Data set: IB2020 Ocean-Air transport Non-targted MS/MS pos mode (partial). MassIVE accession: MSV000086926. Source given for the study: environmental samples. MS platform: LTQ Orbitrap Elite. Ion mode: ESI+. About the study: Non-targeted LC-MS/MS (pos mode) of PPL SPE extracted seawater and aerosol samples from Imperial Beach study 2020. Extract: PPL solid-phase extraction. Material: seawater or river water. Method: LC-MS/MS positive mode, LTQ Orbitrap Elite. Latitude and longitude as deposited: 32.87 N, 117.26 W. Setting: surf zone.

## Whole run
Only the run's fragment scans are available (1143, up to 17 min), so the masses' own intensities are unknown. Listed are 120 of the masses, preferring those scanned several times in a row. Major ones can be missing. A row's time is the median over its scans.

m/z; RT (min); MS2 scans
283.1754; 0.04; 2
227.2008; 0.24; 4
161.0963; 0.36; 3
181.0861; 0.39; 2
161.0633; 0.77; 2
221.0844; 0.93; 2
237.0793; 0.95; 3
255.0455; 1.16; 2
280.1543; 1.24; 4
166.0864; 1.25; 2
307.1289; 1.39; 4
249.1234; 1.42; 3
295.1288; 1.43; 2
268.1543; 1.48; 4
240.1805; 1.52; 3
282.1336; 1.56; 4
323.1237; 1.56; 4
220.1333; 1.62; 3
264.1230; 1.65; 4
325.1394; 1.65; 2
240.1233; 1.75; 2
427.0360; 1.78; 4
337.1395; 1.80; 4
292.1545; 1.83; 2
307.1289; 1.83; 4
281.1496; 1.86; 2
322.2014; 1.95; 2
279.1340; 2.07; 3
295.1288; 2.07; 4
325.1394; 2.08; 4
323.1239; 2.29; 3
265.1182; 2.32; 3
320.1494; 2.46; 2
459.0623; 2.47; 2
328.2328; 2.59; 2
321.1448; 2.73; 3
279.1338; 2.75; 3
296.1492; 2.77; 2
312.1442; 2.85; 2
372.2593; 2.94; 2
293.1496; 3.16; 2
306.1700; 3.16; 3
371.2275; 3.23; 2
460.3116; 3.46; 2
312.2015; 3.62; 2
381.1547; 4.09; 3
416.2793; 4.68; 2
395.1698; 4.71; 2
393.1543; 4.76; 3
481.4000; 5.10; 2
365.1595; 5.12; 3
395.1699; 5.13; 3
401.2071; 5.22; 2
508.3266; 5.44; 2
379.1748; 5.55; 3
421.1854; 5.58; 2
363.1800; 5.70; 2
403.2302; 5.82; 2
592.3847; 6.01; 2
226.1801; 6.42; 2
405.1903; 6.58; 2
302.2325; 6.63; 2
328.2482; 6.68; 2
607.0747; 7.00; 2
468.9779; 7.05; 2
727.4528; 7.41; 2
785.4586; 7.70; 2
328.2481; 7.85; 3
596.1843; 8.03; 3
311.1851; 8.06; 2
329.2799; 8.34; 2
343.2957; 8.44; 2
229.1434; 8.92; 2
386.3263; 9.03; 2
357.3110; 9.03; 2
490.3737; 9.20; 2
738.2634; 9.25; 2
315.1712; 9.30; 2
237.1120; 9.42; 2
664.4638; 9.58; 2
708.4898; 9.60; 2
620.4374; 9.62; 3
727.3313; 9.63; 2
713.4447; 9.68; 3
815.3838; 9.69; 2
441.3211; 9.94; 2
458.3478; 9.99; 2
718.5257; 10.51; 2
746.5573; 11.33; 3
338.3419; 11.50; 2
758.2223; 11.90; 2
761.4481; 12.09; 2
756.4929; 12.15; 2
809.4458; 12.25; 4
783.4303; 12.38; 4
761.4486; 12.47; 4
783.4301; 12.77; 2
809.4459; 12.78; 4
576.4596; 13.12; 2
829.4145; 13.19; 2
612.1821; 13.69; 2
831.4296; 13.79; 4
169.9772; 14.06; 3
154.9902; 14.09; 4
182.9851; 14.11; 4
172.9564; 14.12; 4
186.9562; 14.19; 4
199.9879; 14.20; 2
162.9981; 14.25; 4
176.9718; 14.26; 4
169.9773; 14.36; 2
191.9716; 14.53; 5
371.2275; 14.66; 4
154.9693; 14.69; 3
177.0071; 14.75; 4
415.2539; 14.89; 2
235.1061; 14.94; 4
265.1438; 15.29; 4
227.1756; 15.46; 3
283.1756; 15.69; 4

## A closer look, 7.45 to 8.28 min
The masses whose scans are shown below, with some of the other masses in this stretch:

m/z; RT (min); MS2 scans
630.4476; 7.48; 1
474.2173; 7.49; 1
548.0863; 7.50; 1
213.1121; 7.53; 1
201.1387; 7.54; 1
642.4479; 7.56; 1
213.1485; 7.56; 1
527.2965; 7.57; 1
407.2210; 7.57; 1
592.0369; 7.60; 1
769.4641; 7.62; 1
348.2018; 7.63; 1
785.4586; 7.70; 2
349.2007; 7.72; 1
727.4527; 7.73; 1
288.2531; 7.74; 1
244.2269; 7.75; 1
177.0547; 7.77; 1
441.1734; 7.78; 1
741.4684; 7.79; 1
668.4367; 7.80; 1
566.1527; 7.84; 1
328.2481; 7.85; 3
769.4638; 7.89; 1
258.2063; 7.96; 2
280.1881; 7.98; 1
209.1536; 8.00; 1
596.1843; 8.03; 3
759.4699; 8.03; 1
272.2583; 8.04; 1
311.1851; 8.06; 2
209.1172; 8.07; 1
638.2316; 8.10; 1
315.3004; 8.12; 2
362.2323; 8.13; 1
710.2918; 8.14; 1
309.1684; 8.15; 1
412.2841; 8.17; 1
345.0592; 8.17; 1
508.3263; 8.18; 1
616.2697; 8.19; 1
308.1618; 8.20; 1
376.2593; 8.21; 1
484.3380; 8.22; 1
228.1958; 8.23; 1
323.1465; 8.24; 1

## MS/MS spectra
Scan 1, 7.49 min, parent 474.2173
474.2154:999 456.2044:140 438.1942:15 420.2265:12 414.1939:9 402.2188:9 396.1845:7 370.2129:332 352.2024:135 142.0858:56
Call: Neutral losses: H2O to 456.2044. Fragments with one fitting formula: 142.0858 C7H12NO2+.

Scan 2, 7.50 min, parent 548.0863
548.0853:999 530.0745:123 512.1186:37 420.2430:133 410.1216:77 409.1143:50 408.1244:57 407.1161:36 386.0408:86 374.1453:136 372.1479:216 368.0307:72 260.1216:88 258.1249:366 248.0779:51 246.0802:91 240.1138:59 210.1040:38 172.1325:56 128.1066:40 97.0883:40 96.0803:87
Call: Neutral losses: H2O to 530.0745. Fragments with one fitting formula: 172.1325 C9H18NO2+, 128.1066 C7H14NO+, 96.0803 C6H10N+.

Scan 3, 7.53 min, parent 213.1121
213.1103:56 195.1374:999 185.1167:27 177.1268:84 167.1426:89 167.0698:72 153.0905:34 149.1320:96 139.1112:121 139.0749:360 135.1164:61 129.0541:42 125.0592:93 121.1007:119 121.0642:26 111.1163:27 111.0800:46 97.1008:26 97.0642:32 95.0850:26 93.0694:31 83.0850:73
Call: Best ion formula, uncertain: C11H17O4+.

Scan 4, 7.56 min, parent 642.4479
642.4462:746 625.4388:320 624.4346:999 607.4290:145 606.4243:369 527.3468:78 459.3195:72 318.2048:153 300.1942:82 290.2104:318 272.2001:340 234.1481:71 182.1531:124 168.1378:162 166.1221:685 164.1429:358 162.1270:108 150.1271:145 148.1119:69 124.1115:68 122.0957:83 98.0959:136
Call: Ion C37H60N3O6+, likely [M+H]+ of C37H59N3O6; structure open. Estimated probability 0.70.
Fragment ions:
- 642.4462: C37H60N3O6+ precursor
- 624.4346: C37H58N3O5+ loss of H2O
- 606.4243: C37H56N3O4+ loss of 2 H2O
- 527.3468: C31H47N2O5+
- 459.3195: C27H43N2O4+
- 318.2048: C19H28NO3+
- 300.1942: C19H26NO2+
- 290.2104: C18H28NO2+
- 272.2001: C18H26NO+
- 234.1481: C14H20NO2+
- 182.1531: C11H20NO+
- 168.1378: C10H18NO+
- 166.1221: C10H16NO+
- 164.1429: C11H18N+
- 162.1270: C11H16N+
- 150.1271: C10H16N+
- 148.1119: C10H14N+
- 124.1115: C8H14N+
- 122.0957: C8H12N+
- 98.0959: C6H12N+

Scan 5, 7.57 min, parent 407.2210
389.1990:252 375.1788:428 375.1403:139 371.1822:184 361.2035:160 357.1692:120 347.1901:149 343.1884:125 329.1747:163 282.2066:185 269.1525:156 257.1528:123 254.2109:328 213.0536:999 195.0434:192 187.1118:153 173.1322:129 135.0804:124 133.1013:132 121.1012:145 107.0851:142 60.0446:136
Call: Fragments with one fitting formula: 173.1322 C13H17+, 135.0804 C9H11O+, 121.1012 C9H13+, 107.0851 C8H11+, 60.0446 C2H6NO+.

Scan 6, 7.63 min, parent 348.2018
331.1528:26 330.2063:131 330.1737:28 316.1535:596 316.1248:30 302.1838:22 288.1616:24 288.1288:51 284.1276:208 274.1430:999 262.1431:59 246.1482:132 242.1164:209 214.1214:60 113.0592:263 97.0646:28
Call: Best ion formula, uncertain: C16H30NO7+.

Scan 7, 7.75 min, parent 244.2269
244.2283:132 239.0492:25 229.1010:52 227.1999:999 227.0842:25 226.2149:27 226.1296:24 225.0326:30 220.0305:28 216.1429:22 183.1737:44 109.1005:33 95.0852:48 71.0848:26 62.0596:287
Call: Ion C14H30NO2+, likely [M+H]+ of C14H29NO2; structure open. Estimated probability 0.95. Class: Organonitrogen compounds.
Fragment ions:
- 244.2283: C14H30NO2+ precursor
- 227.1999: C14H27O2+ loss of NH3
- 183.1737: C12H23O+ loss of C2H7NO
- 95.0852: C7H11+
- 62.0596: C2H8NO+

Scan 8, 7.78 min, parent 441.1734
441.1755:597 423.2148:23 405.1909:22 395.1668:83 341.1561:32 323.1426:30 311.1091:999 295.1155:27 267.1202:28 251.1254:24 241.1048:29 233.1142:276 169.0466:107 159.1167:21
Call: No annotation.

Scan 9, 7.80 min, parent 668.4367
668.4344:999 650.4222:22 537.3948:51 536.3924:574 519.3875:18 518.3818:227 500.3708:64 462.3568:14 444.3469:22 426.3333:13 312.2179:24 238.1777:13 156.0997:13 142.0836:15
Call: Best ion formula, uncertain: C36H62NO10+. This scan alone may not settle the call. Estimated probability 0.87.
Fragment ions:
- 668.4344: C36H62NO10+ precursor
- 536.3924: C31H54NO6+
- 518.3818: C31H52NO5+
- 500.3708: C31H50NO4+

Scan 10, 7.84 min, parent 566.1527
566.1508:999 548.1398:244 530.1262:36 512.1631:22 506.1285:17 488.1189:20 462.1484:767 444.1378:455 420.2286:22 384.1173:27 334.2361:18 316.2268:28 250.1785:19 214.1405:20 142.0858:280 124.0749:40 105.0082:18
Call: Neutral losses: H2O to 548.1398. Fragments with one fitting formula: 142.0858 C7H12NO2+, 124.0749 C7H10NO+.

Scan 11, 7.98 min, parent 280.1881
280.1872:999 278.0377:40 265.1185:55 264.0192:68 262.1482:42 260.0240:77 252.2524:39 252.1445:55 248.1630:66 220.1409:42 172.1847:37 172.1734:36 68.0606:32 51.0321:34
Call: Best ion formula, uncertain: C14H27NNaO3+. Another ion of the same compound would help confirm this.

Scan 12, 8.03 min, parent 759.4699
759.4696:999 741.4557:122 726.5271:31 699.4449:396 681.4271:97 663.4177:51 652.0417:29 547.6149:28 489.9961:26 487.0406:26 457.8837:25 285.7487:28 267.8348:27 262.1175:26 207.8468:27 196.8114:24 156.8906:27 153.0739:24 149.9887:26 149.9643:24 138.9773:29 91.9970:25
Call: Best ion formula, uncertain: C42H65N2O10+. What was isolated is the M+2 isotope of that ion. Estimated probability 0.71.

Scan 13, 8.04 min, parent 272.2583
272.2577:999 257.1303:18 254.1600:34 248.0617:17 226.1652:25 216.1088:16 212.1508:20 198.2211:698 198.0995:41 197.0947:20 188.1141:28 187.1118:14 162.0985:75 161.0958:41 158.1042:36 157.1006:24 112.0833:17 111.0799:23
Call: Ion C16H34NO2+, likely [M+H]+ of C16H33NO2; structure open. Estimated probability 0.72. Class: Carboxylic acids and derivatives.
Fragment ions:
- 272.2577: C16H34NO2+ precursor
- 198.2211: C13H28N+ loss of C3H6O2

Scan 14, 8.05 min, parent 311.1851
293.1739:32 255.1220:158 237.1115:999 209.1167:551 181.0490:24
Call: Ion C17H27O5+, likely [M+H]+ of C17H26O5; structure open. Estimated probability 0.83.
Fragment ions:
- 255.1220: C13H19O5+ loss of C4H8
- 237.1115: C13H17O4+ loss of C4H10O
- 209.1167: C12H17O3+

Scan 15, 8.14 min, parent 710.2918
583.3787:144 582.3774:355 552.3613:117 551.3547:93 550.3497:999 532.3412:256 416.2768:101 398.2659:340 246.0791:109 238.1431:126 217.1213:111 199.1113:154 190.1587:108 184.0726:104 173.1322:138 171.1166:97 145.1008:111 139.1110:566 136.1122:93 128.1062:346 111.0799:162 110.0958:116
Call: Fragments with one fitting formula: 173.1322 C13H17+, 171.1166 C13H15+, 145.1008 C11H13+, 139.1110 C9H15O+, 128.1062 C7H14NO+, 111.0799 C7H11O+, 110.0958 C7H12N+.

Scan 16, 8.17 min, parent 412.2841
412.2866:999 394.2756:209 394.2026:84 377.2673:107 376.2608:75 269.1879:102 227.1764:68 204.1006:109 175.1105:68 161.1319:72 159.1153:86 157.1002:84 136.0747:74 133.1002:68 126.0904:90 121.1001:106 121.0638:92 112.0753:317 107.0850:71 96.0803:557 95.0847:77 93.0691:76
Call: Neutral losses: 2 H2O to 376.2608. Fragments with one fitting formula: 161.1319 C12H17+, 157.1002 C12H13+, 136.0747 C8H10NO+, 133.1002 C10H13+, 126.0904 C7H12NO+, 112.0753 C6H10NO+, 107.0850 C8H11+, 96.0803 C6H10N+, 95.0847 C7H11+, 93.0691 C7H9+.

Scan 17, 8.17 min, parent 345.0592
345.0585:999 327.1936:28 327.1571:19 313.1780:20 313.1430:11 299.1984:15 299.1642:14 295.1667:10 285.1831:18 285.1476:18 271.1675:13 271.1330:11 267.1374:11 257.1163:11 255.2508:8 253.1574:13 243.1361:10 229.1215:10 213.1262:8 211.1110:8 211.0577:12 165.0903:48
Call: No confident match or formula.

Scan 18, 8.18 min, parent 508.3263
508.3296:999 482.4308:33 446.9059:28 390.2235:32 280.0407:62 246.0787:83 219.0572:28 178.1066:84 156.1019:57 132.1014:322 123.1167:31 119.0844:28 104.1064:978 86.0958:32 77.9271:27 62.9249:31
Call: Fragments with one fitting formula: 132.1014 C6H14NO2+, 104.1064 C5H14NO+.

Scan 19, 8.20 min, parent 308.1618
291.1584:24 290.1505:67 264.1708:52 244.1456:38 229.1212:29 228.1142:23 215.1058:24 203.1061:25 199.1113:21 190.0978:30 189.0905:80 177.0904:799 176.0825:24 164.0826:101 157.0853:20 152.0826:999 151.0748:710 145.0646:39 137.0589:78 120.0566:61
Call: Fragments with one fitting formula: 151.0748 C9H11O2+. Tentative formulas, best first: C18H23NNaO2+ 0.10.

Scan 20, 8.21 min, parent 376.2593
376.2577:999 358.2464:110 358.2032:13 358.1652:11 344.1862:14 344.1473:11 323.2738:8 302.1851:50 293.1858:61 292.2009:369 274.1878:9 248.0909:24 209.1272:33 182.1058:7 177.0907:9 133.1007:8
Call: [M+H]+ of C21H33N3O3; best candidate, uncertain: CC(C)(C)C(=O)Nc1cc(NC(=O)C(C)(C)C)cc(NC(=O)C(C)(C)C)c1. Estimated probability 0.64. Class: Benzene and substituted derivatives.
Possible structures for C21H33N3O3 [M+H]+ (probability):
- CC(C)(C)C(=O)Nc1cc(NC(=O)C(C)(C)C)cc(NC(=O)C(C)(C)C)c1: 0.64
- CC(C)CC(=O)Nc1cc(NC(=O)C(C)(C)C)cc(NC(=O)C(C)(C)C)c1: 0.04
- none of these: 0.32
Fragment ions:
- 376.2577: C21H34N3O3+ precursor
- 302.1851: C17H24N3O2+ loss of C4H10O
- 293.1858: C16H25N2O3+ loss of C5H9N
- 292.2009: C16H26N3O2+ loss of C5H8O
- 209.1272: C11H17N2O2+

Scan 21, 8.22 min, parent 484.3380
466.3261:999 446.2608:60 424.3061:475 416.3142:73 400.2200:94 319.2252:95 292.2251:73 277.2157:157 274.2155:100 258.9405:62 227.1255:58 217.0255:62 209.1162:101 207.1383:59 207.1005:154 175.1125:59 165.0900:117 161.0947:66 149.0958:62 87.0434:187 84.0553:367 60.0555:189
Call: Neutral losses: H2O to 466.3261. Fragments with one fitting formula: 149.0958 C10H13O+, 87.0434 C4H7O2+, 84.0553 C3H6N3+.

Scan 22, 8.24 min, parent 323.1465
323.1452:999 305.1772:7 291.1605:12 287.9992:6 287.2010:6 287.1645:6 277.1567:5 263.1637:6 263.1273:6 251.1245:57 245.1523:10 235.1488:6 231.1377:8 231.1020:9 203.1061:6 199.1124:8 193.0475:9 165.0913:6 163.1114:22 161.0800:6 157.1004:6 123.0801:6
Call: Best ion formula, uncertain: C15H24NaO6+. Estimated probability 0.84.
Fragment ions:
- 323.1452: C15H24NaO6+ precursor
- 263.1273: C15H19O4+
- 251.1245: C12H20NaO4+ loss of C3H4O2
- 231.1377: C15H19O2+
- 203.1061: C13H15O2+
- 165.0913: C10H13O2+
- 163.1114: C11H15O+
- 161.0800: C7H13O4+
- 157.1004: C12H13+
- 123.0801: C8H11O+

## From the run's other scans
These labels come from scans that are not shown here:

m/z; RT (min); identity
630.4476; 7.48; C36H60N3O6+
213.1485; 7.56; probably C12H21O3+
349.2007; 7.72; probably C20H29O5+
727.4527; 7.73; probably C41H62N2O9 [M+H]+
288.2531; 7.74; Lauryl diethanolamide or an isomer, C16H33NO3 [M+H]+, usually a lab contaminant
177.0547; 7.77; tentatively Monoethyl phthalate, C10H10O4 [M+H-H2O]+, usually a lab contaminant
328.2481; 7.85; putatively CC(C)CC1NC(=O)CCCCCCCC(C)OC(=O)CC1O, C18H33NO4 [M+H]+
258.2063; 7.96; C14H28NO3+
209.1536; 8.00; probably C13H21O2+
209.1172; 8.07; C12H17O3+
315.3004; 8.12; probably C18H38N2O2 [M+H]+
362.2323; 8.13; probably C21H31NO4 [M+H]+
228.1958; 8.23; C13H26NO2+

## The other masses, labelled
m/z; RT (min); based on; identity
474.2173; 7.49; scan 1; unknown
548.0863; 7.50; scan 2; unknown
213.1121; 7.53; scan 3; tentatively C11H17O4+
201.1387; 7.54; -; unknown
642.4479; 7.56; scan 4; probably C37H59N3O6 [M+H]+
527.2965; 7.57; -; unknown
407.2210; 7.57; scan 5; unknown
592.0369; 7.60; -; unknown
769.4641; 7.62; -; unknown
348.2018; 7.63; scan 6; tentatively C16H30NO7+
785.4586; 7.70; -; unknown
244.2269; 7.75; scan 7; probably C14H29NO2 [M+H]+
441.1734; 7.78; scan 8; unknown
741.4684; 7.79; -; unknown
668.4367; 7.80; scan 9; tentatively C36H62NO10+
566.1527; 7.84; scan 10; unknown
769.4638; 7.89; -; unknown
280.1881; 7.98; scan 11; tentatively C14H27NNaO3+
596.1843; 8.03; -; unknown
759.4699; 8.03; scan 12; perhaps an isotope peak of C42H65N2O10+
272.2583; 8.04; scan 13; probably C16H33NO2 [M+H]+
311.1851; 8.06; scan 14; probably C17H26O5 [M+H]+
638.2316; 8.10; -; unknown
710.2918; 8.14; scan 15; unknown
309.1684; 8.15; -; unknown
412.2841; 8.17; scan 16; unknown
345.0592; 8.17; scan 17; unknown
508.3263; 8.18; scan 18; unknown
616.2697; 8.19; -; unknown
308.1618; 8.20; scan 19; unknown
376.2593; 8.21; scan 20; tentatively CC(C)(C)C(=O)Nc1cc(NC(=O)C(C)(C)C)cc(NC(=O)C(C)(C)C)c1, C21H33N3O3 [M+H]+, usually a lab contaminant
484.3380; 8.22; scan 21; unknown
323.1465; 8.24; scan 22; tentatively C15H24NaO6+